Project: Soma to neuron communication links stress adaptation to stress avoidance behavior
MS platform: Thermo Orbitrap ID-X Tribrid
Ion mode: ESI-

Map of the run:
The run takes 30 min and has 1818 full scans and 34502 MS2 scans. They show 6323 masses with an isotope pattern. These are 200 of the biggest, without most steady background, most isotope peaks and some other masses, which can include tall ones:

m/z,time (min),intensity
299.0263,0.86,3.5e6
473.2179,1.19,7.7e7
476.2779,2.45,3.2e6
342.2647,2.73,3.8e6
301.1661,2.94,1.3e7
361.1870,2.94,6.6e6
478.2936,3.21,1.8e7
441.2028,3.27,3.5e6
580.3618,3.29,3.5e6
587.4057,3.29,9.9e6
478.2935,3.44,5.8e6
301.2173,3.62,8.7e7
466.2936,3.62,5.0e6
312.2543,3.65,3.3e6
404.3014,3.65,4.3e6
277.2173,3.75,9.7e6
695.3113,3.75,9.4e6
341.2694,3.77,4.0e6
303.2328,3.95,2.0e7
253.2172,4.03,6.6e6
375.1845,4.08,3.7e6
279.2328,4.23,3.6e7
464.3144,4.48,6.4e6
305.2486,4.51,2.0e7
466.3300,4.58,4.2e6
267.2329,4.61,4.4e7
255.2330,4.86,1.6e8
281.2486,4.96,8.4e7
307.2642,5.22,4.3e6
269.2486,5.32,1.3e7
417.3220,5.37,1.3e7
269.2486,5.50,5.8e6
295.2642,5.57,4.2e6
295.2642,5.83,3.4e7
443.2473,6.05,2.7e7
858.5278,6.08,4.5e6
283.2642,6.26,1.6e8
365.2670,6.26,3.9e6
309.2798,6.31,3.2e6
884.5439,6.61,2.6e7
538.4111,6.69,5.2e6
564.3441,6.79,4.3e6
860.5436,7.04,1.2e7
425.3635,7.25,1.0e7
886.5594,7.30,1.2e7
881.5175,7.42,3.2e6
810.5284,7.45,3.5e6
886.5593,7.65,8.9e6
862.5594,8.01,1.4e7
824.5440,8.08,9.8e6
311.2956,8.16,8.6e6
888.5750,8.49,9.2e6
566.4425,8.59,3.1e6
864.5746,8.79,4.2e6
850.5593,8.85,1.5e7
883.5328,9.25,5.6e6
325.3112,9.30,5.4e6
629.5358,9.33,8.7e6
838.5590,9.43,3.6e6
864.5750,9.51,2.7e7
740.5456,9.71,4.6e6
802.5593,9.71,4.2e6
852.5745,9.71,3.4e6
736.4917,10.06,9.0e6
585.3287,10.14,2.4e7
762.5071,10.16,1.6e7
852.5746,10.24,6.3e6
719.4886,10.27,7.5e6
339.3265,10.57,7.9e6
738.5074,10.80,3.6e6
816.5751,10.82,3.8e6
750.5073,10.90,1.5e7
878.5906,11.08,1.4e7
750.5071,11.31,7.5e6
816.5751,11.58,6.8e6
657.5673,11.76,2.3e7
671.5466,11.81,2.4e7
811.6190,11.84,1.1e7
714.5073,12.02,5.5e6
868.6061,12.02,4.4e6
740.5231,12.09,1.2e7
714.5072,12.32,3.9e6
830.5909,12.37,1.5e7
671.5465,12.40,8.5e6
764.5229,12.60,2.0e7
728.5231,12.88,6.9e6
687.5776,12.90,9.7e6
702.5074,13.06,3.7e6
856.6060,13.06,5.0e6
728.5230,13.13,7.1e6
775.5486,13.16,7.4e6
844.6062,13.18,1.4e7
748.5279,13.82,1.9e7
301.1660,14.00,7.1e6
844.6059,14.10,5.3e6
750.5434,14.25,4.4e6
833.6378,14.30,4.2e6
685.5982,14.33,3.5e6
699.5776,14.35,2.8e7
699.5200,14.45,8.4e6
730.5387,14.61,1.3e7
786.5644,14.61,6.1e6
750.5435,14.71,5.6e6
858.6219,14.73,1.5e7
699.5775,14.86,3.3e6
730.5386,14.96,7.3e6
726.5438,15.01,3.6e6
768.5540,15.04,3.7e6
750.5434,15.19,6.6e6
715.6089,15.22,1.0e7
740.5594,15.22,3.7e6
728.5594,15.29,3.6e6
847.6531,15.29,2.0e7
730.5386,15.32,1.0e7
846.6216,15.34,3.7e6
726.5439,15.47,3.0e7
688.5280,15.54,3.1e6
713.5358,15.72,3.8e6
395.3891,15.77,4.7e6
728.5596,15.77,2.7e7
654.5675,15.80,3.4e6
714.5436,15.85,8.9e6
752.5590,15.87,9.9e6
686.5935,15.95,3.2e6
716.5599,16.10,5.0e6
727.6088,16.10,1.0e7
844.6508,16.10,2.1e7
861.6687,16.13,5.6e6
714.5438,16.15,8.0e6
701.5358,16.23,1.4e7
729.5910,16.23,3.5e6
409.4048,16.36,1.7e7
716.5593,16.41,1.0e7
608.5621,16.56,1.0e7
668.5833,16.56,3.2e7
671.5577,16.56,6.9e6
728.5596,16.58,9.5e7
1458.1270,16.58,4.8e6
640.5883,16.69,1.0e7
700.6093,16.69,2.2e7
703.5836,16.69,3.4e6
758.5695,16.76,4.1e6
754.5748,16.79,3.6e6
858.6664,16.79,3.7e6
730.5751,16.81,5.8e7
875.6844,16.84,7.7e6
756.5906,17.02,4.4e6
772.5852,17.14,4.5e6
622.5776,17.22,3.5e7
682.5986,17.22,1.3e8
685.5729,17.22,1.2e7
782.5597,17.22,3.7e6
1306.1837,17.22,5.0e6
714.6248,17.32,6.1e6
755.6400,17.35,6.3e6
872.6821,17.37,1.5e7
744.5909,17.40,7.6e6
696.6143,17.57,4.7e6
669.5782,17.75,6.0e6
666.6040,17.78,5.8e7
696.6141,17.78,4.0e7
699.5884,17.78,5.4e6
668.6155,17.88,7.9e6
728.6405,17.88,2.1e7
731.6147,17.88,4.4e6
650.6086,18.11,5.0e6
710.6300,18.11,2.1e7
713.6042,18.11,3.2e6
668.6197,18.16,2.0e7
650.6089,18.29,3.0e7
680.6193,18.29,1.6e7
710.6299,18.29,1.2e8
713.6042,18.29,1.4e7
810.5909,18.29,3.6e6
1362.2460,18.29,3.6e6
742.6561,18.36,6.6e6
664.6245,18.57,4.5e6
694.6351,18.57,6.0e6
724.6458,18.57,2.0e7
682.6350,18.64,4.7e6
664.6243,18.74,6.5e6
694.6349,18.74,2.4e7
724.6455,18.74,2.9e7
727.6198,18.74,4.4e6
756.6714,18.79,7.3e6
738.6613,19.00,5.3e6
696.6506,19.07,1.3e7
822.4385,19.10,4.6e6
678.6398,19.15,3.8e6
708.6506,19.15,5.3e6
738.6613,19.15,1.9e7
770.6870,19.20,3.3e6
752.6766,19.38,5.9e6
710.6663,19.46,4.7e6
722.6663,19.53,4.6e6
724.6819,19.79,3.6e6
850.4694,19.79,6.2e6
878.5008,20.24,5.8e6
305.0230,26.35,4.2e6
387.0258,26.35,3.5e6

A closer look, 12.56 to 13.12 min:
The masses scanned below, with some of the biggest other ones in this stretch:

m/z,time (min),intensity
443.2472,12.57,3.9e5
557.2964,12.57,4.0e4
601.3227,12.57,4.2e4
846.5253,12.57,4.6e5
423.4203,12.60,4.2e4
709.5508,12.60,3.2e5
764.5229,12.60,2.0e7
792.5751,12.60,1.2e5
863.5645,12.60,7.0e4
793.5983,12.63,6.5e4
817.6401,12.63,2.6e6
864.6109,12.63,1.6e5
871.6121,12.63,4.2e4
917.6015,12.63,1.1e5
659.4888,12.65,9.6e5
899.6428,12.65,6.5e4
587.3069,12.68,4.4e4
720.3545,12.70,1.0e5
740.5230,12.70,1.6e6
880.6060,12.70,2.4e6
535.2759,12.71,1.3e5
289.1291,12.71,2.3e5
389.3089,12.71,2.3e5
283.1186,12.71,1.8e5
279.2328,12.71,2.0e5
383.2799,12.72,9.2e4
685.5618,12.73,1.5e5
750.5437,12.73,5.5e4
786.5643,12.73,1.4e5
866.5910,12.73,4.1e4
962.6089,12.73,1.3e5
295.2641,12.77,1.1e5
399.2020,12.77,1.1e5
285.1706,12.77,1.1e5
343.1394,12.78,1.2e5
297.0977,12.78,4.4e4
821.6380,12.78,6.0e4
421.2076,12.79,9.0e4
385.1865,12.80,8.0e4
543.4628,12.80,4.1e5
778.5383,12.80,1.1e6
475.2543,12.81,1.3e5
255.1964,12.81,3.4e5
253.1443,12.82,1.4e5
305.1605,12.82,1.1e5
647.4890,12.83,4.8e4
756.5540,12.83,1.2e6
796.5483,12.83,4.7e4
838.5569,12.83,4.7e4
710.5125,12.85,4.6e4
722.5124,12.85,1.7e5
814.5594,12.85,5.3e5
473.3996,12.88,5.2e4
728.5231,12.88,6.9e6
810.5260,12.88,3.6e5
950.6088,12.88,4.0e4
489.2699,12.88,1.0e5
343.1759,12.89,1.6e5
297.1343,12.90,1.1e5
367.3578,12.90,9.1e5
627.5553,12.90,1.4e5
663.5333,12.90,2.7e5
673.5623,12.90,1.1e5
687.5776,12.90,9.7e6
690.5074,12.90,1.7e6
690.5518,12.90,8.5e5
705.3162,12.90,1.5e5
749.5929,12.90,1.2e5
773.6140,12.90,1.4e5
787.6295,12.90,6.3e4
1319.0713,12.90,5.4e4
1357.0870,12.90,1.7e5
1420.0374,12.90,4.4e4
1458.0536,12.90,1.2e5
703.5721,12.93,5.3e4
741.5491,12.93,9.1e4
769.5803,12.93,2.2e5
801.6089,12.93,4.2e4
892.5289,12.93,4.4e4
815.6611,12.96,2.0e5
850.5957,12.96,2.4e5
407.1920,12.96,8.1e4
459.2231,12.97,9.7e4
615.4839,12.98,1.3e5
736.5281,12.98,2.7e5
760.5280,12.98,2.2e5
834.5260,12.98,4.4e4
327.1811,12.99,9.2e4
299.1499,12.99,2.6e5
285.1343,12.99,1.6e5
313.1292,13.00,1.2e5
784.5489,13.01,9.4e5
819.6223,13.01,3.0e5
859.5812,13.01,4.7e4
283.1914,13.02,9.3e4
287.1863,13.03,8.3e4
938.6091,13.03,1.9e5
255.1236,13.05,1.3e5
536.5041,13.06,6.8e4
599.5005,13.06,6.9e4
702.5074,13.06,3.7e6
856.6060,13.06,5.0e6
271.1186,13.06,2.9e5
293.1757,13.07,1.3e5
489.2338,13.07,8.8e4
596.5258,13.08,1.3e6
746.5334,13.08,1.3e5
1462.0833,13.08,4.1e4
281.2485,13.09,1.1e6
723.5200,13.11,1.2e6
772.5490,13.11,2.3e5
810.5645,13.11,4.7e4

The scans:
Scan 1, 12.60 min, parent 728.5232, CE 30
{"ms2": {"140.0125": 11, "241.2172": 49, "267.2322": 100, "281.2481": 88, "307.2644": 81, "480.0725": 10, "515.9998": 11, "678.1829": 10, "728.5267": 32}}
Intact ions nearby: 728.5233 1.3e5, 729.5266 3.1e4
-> Lipid: PE 35:2 (C40H76NO8P, [M-H]-).
Peak formulas, by exact mass:
  140.0125 = C2H7NO4P-
  241.2172 = C15H29O2-
  267.2322 = C17H31O2-
  281.2481 = C18H33O2-
  307.2644 = C20H35O2-
  728.5267 = C40H75NO8P- precursor

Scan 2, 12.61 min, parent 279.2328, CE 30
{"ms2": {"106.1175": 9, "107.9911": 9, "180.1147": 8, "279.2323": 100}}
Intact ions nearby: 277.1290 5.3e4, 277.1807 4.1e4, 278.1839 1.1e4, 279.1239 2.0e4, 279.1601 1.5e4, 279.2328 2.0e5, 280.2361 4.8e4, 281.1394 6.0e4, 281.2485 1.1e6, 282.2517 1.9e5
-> Tentative composition C18H31O2-. A better scan would help confirm this.

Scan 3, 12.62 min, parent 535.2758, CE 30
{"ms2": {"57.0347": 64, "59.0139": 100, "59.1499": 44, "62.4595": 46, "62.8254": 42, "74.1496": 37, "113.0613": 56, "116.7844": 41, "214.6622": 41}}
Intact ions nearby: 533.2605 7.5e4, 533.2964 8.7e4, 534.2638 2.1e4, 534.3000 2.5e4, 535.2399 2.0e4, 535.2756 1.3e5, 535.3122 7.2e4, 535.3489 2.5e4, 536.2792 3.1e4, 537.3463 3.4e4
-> Tentative composition C25H43O12-. This ion alone may not settle the call. Much of the strong signal is not assigned to this ion.

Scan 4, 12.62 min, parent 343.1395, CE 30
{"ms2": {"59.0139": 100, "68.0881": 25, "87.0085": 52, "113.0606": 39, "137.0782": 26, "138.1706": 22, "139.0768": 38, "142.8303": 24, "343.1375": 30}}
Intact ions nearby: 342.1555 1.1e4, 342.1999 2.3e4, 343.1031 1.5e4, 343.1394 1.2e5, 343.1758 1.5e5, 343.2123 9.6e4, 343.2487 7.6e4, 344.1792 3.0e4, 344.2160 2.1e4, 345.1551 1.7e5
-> Tentative composition C16H23O8-. The spectrum may be mixed.
Peak formulas, by exact mass:
  59.0139 = C2H3O2-
  87.0085 = C3H3O3-
  113.0606 = C6H9O2-
  139.0768 = C8H11O2-
  343.1375 = C16H23O8- precursor

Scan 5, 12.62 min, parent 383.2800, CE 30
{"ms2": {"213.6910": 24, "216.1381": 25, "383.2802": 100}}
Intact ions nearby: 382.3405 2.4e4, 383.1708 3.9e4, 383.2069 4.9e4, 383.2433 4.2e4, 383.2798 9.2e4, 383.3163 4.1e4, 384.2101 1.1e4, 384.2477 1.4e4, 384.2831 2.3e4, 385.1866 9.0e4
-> Tentative composition C22H39O5-. A better scan would help confirm this. The spectrum may be mixed.

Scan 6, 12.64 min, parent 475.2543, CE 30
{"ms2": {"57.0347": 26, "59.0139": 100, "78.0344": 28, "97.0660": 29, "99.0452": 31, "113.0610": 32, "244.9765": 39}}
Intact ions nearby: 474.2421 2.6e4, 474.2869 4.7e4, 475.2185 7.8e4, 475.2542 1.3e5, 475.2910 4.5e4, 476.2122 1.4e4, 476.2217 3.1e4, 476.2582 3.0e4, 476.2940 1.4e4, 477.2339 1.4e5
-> Tentative composition C23H39O10-. A better scan would help confirm this.
Peak formulas, by exact mass:
  57.0347 = C3H5O-
  59.0139 = C2H3O2-
  97.0660 = C6H9O-
  99.0452 = C5H7O2-
  113.0610 = C6H9O2-

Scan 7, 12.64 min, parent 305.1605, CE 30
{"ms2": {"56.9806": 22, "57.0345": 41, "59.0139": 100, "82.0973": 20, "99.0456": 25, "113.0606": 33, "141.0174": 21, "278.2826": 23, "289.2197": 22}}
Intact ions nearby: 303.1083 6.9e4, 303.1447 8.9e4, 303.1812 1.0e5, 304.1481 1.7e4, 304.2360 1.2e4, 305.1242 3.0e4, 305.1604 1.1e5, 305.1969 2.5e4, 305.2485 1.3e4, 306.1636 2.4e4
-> The ion is C14H25O7-. A better scan would help confirm this.
Peak formulas, by exact mass:
  57.0345 = C3H5O-
  59.0139 = C2H3O2-
  99.0456 = C5H7O2-
  113.0606 = C6H9O2-

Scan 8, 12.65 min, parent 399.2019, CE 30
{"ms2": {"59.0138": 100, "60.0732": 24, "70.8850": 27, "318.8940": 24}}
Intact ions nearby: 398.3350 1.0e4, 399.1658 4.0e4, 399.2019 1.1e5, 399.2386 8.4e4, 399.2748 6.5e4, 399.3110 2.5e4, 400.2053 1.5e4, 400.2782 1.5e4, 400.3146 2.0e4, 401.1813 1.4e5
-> Tentative composition C20H31O8-. The spectrum may be mixed.
Peak formulas, by exact mass:
  59.0138 = C2H3O2-

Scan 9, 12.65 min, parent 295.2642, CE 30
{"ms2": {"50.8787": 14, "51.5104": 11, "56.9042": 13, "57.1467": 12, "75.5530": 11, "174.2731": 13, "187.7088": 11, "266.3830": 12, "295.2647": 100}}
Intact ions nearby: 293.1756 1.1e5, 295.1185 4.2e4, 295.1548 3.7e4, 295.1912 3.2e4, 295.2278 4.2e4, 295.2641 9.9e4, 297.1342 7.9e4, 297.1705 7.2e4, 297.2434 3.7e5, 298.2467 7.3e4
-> The ion is C19H35O2-. May be an in-source fragment. The spectrum may be mixed.

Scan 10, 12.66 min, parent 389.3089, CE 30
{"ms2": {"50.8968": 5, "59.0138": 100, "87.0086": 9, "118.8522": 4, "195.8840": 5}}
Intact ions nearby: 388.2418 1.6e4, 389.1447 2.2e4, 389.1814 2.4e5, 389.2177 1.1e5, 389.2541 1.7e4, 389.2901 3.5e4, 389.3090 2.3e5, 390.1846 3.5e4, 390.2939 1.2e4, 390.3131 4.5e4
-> Tentative formulas, best first: C22H45O3S- 0.31. The spectrum may be mixed.

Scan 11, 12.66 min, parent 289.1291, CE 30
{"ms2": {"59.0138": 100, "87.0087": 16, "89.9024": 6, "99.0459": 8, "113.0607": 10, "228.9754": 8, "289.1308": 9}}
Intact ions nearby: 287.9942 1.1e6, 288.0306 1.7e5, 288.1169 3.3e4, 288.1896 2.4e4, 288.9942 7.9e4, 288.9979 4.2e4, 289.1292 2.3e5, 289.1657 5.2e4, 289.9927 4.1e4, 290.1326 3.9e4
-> Tentative composition C13H21O7-.
Peak formulas, by exact mass:
  59.0138 = C2H3O2-
  87.0087 = C3H3O3-
  99.0459 = C5H7O2-
  113.0607 = C6H9O2-
  289.1308 = C13H21O7- precursor

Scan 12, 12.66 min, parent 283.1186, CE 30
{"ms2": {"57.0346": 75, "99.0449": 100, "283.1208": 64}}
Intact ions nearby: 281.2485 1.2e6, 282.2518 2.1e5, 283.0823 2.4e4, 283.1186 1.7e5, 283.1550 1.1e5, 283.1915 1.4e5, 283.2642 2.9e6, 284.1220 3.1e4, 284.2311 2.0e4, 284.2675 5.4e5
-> Tentative composition C14H19O6-. The spectrum may be mixed.
Peak formulas, by exact mass:
  57.0346 = C3H5O-
  99.0449 = C5H7O2-
  283.1208 = C14H19O6- precursor

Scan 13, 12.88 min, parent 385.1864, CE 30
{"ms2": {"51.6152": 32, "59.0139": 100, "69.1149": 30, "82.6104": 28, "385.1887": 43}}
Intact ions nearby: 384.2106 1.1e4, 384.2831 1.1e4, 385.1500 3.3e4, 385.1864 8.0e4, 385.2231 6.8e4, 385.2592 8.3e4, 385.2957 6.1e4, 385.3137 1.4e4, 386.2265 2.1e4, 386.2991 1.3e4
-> The ion is C19H29O8-. A better scan would help confirm this. The spectrum may be mixed.
Peak formulas, by exact mass:
  59.0139 = C2H3O2-
  385.1887 = C19H29O8- precursor

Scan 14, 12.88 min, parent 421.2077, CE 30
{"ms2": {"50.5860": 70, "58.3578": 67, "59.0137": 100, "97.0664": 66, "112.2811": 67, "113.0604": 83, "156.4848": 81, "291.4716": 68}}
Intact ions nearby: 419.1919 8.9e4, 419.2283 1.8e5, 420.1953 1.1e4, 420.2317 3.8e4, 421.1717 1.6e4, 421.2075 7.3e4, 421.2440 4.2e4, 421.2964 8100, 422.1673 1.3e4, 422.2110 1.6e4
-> The ion is C19H33O10-. This ion alone may not settle the call. Much of the strong signal is not assigned to this ion.

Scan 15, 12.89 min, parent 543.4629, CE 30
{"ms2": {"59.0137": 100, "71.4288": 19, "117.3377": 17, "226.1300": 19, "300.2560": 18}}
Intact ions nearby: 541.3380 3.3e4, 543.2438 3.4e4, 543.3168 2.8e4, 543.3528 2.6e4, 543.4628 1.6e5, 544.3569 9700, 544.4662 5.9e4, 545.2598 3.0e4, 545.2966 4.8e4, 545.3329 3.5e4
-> Tentative composition C32H63O6-.
Peak formulas, by exact mass:
  59.0137 = C2H3O2-

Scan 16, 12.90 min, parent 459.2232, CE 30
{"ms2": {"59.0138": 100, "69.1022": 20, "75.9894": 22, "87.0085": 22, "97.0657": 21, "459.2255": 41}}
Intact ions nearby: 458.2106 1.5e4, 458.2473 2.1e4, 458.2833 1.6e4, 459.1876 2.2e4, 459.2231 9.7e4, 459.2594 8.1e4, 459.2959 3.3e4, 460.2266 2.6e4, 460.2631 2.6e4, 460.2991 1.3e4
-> The ion is C22H35O10-. A better scan would help confirm this. The spectrum may be mixed.
Peak formulas, by exact mass:
  59.0138 = C2H3O2-
  87.0085 = C3H3O3-
  97.0657 = C6H9O-
  459.2255 = C22H35O10- precursor

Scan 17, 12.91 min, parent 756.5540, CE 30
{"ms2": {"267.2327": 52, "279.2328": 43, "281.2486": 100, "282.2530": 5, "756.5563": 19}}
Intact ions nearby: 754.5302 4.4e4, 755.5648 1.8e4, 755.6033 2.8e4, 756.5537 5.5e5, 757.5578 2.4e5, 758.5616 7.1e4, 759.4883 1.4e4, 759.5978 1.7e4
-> The ion is C42H79NO8P-. Likely class: Glycerophospholipids.
Peak formulas, by exact mass:
  267.2327 = C17H31O2-
  279.2328 = C18H31O2-
  281.2486 = C18H33O2-
  756.5563 = C42H79NO8P- precursor

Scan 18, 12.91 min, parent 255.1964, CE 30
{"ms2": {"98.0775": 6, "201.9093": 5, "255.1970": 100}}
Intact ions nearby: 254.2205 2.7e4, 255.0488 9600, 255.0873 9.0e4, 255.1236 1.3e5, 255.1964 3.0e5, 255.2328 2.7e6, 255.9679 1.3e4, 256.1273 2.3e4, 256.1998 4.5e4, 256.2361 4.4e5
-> The ion is C15H27O3-. A better scan would help confirm this. The spectrum may be mixed.

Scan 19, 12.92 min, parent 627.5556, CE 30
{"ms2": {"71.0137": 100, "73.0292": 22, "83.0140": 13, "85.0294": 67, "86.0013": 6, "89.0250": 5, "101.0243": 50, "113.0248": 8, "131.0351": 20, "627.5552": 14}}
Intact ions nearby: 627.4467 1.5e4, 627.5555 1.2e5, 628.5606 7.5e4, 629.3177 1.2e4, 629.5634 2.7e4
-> The ion is best explained as C38H75O6-.
Peak formulas, by exact mass:
  71.0137 = C3H3O2-
  73.0292 = C3H5O2-
  83.0140 = C4H3O2-
  85.0294 = C4H5O2-
  89.0250 = C3H5O3-
  101.0243 = C4H5O3-
  113.0248 = C5H5O3-
  131.0351 = C5H7O4-
  627.5552 = C38H75O6- precursor

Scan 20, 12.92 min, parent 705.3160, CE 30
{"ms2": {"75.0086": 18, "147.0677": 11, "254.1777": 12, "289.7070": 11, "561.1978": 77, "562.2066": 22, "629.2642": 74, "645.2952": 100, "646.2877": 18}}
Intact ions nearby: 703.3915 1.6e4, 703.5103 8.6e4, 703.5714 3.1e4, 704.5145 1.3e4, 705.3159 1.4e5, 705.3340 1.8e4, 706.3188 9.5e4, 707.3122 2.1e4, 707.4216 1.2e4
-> Neutral losses: C2H4O2 to 645.2952.

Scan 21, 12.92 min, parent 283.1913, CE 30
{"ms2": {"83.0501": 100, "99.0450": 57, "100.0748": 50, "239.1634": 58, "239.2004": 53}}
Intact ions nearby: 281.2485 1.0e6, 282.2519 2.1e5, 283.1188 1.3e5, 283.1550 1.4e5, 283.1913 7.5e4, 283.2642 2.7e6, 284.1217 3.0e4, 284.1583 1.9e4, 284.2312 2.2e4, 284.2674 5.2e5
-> Ion C16H27O4-, likely [M-H]- of C16H28O4; structure open. The spectrum may be mixed.

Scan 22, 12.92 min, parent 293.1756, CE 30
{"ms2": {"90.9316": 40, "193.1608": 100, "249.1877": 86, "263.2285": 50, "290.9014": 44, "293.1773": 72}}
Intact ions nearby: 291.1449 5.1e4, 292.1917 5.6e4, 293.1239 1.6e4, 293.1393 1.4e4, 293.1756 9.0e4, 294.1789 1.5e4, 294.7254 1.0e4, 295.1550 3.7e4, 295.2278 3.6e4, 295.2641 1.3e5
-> The ion is C17H25O4-. A better scan would help confirm this.

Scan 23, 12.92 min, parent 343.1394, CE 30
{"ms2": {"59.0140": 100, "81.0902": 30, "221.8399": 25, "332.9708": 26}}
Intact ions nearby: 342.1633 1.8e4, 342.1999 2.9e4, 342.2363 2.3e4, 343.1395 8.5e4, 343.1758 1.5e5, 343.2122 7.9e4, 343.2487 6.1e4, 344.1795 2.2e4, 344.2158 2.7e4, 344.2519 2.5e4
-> Tentative composition C16H23O8-. The spectrum may be mixed.
Peak formulas, by exact mass:
  59.0140 = C2H3O2-

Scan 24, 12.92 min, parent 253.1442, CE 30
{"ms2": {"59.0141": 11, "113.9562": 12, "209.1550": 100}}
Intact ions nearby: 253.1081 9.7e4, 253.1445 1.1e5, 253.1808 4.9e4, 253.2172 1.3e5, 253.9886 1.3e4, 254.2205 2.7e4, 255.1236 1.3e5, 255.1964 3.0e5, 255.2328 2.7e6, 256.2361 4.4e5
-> Ion C14H21O4-, likely [M-H]- of C14H22O4; structure open. The spectrum may be mixed.
Possible structures for C14H22O4 [M-H]- (probability):
  26% C=C1C(=O)OC(CCCCCCCC)C1C(=O)O
  4% 4-methyl-2-octyl-5-oxo-2H-furan-3-carboxylic acid, CCCCCCCCC1OC(=O)C(C)=C1C(=O)O
  70% other
Peak formulas, by exact mass:
  59.0141 = C2H3O2-
  209.1550 = C13H21O2-

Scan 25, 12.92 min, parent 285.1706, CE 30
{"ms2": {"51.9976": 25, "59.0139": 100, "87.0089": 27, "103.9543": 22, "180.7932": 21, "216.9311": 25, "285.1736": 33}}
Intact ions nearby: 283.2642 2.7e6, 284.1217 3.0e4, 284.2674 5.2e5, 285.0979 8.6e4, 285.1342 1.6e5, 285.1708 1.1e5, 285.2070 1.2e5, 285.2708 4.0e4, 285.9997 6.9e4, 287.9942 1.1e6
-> Tentative composition C15H25O5-. The spectrum may be mixed.
Peak formulas, by exact mass:
  59.0139 = C2H3O2-
  87.0089 = C3H3O3-
  285.1736 = C15H25O5- precursor

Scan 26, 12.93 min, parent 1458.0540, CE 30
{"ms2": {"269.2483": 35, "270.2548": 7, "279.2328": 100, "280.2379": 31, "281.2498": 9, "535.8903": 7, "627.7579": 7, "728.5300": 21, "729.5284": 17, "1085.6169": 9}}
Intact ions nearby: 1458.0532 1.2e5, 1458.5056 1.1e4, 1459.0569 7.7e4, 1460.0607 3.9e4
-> This mass peaks at the same time as that of scan 1, and together they fit one molecule, C40H76NO8P, as [M-H]- there and [2M-H]- here. So this ion is probably C80H151N2O16P2-.
Peak formulas, by exact mass:
  269.2483 = C17H33O2-
  279.2328 = C18H31O2-

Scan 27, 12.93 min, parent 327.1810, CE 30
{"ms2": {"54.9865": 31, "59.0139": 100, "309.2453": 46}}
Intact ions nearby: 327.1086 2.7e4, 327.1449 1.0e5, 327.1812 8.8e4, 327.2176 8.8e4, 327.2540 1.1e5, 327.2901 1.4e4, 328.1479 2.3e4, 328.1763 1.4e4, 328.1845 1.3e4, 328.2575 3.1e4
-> Tentative composition C17H27O6-. A better scan would help confirm this. The spectrum may be mixed.
Peak formulas, by exact mass:
  59.0139 = C2H3O2-

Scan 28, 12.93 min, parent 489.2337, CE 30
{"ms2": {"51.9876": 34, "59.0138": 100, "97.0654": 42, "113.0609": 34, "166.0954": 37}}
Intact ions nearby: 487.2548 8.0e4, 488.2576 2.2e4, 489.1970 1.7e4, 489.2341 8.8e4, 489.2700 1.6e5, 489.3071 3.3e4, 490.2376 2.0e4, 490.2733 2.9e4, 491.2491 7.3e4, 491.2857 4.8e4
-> Tentative composition C23H37O11-. The spectrum may be mixed.
Peak formulas, by exact mass:
  59.0138 = C2H3O2-
  97.0654 = C6H9O-
  113.0609 = C6H9O2-

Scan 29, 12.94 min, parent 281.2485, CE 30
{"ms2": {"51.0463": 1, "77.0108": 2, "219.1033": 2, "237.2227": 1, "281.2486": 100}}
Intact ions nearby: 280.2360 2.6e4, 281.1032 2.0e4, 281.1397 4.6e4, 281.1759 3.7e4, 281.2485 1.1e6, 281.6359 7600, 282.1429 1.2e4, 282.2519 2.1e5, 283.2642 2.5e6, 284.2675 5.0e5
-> Tentative composition C18H33O2-. May be an in-source fragment.

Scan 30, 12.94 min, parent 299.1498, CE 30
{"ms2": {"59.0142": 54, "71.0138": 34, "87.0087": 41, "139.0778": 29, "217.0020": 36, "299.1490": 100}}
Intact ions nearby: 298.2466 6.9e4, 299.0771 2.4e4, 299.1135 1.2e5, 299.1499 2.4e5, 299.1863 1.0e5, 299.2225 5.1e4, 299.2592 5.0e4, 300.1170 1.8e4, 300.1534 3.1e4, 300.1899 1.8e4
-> Tentative composition C15H23O6-. The spectrum may be mixed.
Peak formulas, by exact mass:
  59.0142 = C2H3O2-
  71.0138 = C3H3O2-
  87.0087 = C3H3O3-
  299.1490 = C15H23O6- precursor

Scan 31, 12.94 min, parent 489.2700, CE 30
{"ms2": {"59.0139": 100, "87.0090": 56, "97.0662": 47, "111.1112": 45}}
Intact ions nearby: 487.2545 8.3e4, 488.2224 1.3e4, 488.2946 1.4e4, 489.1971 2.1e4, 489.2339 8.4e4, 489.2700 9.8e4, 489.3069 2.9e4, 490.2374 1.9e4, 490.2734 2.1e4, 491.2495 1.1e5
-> Tentative composition C24H41O10-. A better scan would help confirm this. The spectrum may be mixed.
Peak formulas, by exact mass:
  59.0139 = C2H3O2-
  87.0090 = C3H3O3-
  97.0662 = C6H9O-

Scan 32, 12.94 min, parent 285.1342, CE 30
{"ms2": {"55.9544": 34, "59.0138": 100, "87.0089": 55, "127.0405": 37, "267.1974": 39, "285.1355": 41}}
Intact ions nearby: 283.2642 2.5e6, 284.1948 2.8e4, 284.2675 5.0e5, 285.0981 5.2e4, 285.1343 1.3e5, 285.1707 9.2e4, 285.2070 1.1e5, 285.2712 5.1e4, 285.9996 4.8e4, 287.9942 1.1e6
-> Tentative composition C14H21O6-. The spectrum may be mixed.
Peak formulas, by exact mass:
  59.0138 = C2H3O2-
  87.0089 = C3H3O3-
  127.0405 = C6H7O3-
  285.1355 = C14H21O6- precursor

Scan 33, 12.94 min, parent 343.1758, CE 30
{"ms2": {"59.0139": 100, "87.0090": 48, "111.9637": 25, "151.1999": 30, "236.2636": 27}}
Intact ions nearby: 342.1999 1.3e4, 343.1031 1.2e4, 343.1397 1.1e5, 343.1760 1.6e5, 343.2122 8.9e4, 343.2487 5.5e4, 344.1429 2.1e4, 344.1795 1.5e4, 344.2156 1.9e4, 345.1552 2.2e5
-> Tentative composition C17H27O7-. The spectrum may be mixed.
Peak formulas, by exact mass:
  59.0139 = C2H3O2-
  87.0090 = C3H3O3-

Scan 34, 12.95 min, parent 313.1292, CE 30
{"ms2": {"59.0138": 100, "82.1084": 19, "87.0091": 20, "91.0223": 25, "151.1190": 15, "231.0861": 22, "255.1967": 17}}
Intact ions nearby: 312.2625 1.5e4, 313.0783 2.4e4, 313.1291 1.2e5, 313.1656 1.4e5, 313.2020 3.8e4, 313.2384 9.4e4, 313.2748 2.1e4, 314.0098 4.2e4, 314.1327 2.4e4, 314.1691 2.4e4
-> Tentative composition C15H21O7-. A better scan would help confirm this. The spectrum may be mixed.
Peak formulas, by exact mass:
  59.0138 = C2H3O2-
  87.0091 = C3H3O3-

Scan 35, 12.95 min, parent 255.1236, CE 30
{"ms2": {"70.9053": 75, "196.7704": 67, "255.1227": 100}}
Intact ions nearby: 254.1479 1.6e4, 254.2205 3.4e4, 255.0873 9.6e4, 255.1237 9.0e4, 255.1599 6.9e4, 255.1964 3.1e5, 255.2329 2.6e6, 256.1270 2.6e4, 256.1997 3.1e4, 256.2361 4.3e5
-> The ion is C13H19O5-. A better scan would help confirm this. The spectrum may be mixed.

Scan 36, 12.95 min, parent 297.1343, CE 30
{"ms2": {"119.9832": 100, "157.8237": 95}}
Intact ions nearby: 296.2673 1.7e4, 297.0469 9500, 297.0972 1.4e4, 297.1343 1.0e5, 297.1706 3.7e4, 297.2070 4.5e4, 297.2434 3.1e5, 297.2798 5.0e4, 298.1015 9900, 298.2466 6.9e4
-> Tentative composition C15H21O6-. A better scan would help confirm this. The spectrum may be mixed.

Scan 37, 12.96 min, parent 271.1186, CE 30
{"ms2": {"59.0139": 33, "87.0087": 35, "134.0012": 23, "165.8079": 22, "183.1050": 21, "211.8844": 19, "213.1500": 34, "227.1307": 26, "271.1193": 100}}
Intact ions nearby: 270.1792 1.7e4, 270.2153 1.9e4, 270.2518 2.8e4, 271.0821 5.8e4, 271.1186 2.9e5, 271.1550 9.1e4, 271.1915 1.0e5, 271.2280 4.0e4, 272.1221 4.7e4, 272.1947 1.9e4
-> The ion is C13H19O6-. A better scan would help confirm this. The spectrum may be mixed.

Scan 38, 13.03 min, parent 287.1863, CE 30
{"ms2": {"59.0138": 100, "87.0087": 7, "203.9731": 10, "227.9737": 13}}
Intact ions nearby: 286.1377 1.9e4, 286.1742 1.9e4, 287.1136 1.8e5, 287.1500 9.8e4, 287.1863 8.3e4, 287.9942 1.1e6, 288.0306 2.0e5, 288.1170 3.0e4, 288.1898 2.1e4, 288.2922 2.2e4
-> Tentative composition C15H27O5-. This ion alone may not settle the call. The spectrum may be mixed.
Peak formulas, by exact mass:
  59.0138 = C2H3O2-
  87.0087 = C3H3O3-

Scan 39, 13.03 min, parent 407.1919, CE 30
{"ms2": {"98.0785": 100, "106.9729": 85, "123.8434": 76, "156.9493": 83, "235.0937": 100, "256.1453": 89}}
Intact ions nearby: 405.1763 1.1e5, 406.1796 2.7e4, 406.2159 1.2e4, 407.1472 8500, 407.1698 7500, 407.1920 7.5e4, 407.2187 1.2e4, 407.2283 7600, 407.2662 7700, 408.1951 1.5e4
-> Tentative composition C18H31O10-. A better scan would help confirm this. Much of the strong signal is not assigned to this ion.

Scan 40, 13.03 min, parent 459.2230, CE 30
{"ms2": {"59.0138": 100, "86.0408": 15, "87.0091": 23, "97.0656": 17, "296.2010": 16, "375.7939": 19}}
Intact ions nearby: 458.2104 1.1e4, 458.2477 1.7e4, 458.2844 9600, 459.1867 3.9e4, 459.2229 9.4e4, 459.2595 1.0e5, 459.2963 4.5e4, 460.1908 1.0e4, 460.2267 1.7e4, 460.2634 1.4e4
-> Tentative composition C22H35O10-. A better scan would help confirm this. The spectrum may be mixed.
Peak formulas, by exact mass:
  59.0138 = C2H3O2-
  87.0091 = C3H3O3-
  97.0656 = C6H9O-

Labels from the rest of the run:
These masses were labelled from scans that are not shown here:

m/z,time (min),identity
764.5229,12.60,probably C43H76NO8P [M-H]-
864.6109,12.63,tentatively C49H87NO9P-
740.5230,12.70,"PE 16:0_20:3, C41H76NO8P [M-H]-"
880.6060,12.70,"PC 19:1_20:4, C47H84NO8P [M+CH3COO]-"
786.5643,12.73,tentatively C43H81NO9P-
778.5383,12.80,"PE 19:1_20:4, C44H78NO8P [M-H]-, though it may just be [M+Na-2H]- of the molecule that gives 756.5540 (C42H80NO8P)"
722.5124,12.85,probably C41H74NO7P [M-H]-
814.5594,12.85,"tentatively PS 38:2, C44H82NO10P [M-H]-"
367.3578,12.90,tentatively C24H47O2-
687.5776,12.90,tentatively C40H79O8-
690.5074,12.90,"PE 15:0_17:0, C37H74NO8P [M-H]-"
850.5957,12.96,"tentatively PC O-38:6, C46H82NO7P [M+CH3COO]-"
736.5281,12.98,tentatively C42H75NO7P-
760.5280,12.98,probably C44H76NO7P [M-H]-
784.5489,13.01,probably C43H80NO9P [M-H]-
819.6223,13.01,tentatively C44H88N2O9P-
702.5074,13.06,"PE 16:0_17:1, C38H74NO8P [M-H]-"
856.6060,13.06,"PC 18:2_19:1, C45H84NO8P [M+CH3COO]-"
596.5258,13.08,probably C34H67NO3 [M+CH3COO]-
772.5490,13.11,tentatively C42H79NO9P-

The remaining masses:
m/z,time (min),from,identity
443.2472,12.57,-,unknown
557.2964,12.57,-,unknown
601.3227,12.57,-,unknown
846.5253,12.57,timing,probably [M-H+CH3COONa]- of the molecule that gives 764.5229 (C43H76NO8P)
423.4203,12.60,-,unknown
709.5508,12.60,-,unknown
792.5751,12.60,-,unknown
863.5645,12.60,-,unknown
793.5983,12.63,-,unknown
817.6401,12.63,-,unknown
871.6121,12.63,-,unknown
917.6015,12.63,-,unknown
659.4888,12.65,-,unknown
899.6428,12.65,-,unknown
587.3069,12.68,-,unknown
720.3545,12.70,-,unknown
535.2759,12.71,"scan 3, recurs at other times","tentatively C25H43O12- (the spectrum may be mixed) (perhaps background, or a peak's tail)"
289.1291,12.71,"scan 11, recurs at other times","tentatively C13H21O7- (perhaps background, or a peak's tail)"
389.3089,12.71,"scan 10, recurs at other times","unknown (perhaps background, or a peak's tail)"
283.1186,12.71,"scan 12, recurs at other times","tentatively C14H19O6- (the spectrum may be mixed) (perhaps background, or a peak's tail)"
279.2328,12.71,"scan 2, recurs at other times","tentatively C18H31O2- (perhaps background, or a peak's tail)"
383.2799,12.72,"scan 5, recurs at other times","tentatively C22H39O5- (the spectrum may be mixed) (perhaps background, or a peak's tail)"
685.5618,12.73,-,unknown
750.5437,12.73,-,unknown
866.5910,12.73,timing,probably [M+HCOO]- of the molecule that gives 880.6060 (PC 19:1_20:4)
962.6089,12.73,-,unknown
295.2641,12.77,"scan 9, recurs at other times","probably C19H35O2- (the spectrum may be mixed) (perhaps background, or a peak's tail)"
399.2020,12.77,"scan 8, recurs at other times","tentatively C20H31O8- (the spectrum may be mixed) (perhaps background, or a peak's tail)"
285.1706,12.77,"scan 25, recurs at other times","tentatively C15H25O5- (the spectrum may be mixed) (perhaps background, or a peak's tail)"
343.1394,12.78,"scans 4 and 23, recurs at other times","tentatively C16H23O8- (the spectrum may be mixed) (perhaps background, or a peak's tail)"
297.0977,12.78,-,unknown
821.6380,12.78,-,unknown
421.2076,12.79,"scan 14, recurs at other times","probably C19H33O10- (the spectrum may be mixed) (perhaps background, or a peak's tail)"
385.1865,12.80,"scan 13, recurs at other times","probably C19H29O8- (the spectrum may be mixed) (perhaps background, or a peak's tail)"
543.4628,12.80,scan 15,tentatively C32H63O6-
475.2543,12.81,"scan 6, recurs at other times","tentatively C23H39O10- (perhaps background, or a peak's tail)"
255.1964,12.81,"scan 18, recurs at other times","probably C15H27O3- (the spectrum may be mixed) (perhaps background, or a peak's tail)"
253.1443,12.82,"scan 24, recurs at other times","probably C14H22O4 [M-H]- (the spectrum may be mixed) (perhaps background, or a peak's tail)"
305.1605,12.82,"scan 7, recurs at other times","probably C14H25O7- (perhaps background, or a peak's tail)"
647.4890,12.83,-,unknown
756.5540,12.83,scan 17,"C42H79NO8P-, which with 838.5569 fits [M-H]- of C42H80NO8P"
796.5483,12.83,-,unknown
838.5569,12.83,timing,probably [M-H+CH3COONa]- of the molecule that gives 756.5540 (C42H80NO8P)
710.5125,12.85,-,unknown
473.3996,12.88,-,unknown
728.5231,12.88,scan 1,"PE 35:2, C40H76NO8P [M-H]-"
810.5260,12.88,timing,probably [M-H+CH3COONa]- of the molecule that gives 728.5231 (PE 35:2)
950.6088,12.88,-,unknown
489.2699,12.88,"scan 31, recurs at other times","tentatively C24H41O10- (the spectrum may be mixed) (perhaps background, or a peak's tail)"
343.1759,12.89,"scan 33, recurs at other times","tentatively C17H27O7- (the spectrum may be mixed) (perhaps background, or a peak's tail)"
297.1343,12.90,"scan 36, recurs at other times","tentatively C15H21O6- (the spectrum may be mixed) (perhaps background, or a peak's tail)"
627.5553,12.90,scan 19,"C38H75O6-, which with 673.5623, 663.5333, 690.5518 and 741.5491 fits [M-H]- of C38H76O6"
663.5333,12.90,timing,probably [M+Cl]- of the molecule that gives 627.5553 (C38H76O6)
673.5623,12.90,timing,probably [M+HCOO]- of the molecule that gives 627.5553 (C38H76O6)
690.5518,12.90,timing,probably [M+NO3]- of the molecule that gives 627.5553 (C38H76O6)
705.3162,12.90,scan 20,unknown
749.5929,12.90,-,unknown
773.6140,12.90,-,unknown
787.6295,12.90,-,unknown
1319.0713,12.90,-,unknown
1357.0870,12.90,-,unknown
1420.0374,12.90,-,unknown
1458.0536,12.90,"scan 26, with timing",probably [2M-H]- of the molecule that gives 728.5231 (PE 35:2)
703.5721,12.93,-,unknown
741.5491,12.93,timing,probably [M+CF3COO]- of the molecule that gives 627.5553 (C38H76O6)
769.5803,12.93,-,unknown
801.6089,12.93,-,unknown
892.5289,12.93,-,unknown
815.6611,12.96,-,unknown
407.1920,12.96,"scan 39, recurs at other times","tentatively C18H31O10- (the spectrum may be mixed) (perhaps background, or a peak's tail)"
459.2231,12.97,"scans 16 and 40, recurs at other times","probably C22H35O10- (the spectrum may be mixed) (perhaps background, or a peak's tail)"
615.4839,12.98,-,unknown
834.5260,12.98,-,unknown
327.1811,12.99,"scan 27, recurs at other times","tentatively C17H27O6- (the spectrum may be mixed) (perhaps background, or a peak's tail)"
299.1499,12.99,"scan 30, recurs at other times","tentatively C15H23O6- (the spectrum may be mixed) (perhaps background, or a peak's tail)"
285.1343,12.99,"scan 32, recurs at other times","tentatively C14H21O6- (the spectrum may be mixed) (perhaps background, or a peak's tail)"
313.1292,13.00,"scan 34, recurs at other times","tentatively C15H21O7- (the spectrum may be mixed) (perhaps background, or a peak's tail)"
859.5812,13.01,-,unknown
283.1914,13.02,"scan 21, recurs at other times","probably C16H28O4 [M-H]- (the spectrum may be mixed) (perhaps background, or a peak's tail)"
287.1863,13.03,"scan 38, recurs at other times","tentatively C15H27O5- (the spectrum may be mixed) (perhaps background, or a peak's tail)"
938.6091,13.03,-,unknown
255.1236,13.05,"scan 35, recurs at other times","probably C13H19O5- (the spectrum may be mixed) (perhaps background, or a peak's tail)"
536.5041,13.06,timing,probably [M-H]- of the molecule that gives 596.5258 (C34H67NO3)
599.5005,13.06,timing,probably [M+NO3]- of the molecule that gives 596.5258 (C34H67NO3)
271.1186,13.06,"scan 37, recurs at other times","probably C13H19O6- (the spectrum may be mixed) (perhaps background, or a peak's tail)"
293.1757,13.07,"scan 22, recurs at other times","probably C17H25O4- (perhaps background, or a peak's tail)"
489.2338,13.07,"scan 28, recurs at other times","tentatively C23H37O11- (the spectrum may be mixed) (perhaps background, or a peak's tail)"
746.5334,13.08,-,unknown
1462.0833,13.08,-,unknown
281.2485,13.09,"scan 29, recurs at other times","tentatively C18H33O2- (perhaps background, or a peak's tail)"
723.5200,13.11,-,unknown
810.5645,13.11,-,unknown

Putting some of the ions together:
- At 12.60 min, 2 masses probably come from one molecule, C43H76NO8P: 764.5229 [M-H]- and 846.5253 [M-H+CH3COONa]-.
- At 12.70 min, 2 masses probably come from one molecule, PC 19:1_20:4 (C47H84NO8P): 880.6060 [M+CH3COO]- and 866.5910 [M+HCOO]-.
- At 12.83 min, 2 masses probably come from one molecule, C42H80NO8P: 756.5540 [M-H]- and 838.5569 [M-H+CH3COONa]-.
- At 12.88 min, 3 masses probably come from one molecule, PE 35:2 (C40H76NO8P): 728.5231 [M-H]-, 810.5260 [M-H+CH3COONa]- and 1458.0536 [2M-H]-.
- At 12.90 min, 5 masses probably come from one molecule, C38H76O6: 627.5553 [M-H]-, 673.5623 [M+HCOO]-, 663.5333 [M+Cl]-, 690.5518 [M+NO3]- and 741.5491 [M+CF3COO]-.
- At 13.08 min, 3 masses probably come from one molecule, C34H67NO3: 596.5258 [M+CH3COO]-, 536.5041 [M-H]- and 599.5005 [M+NO3]-.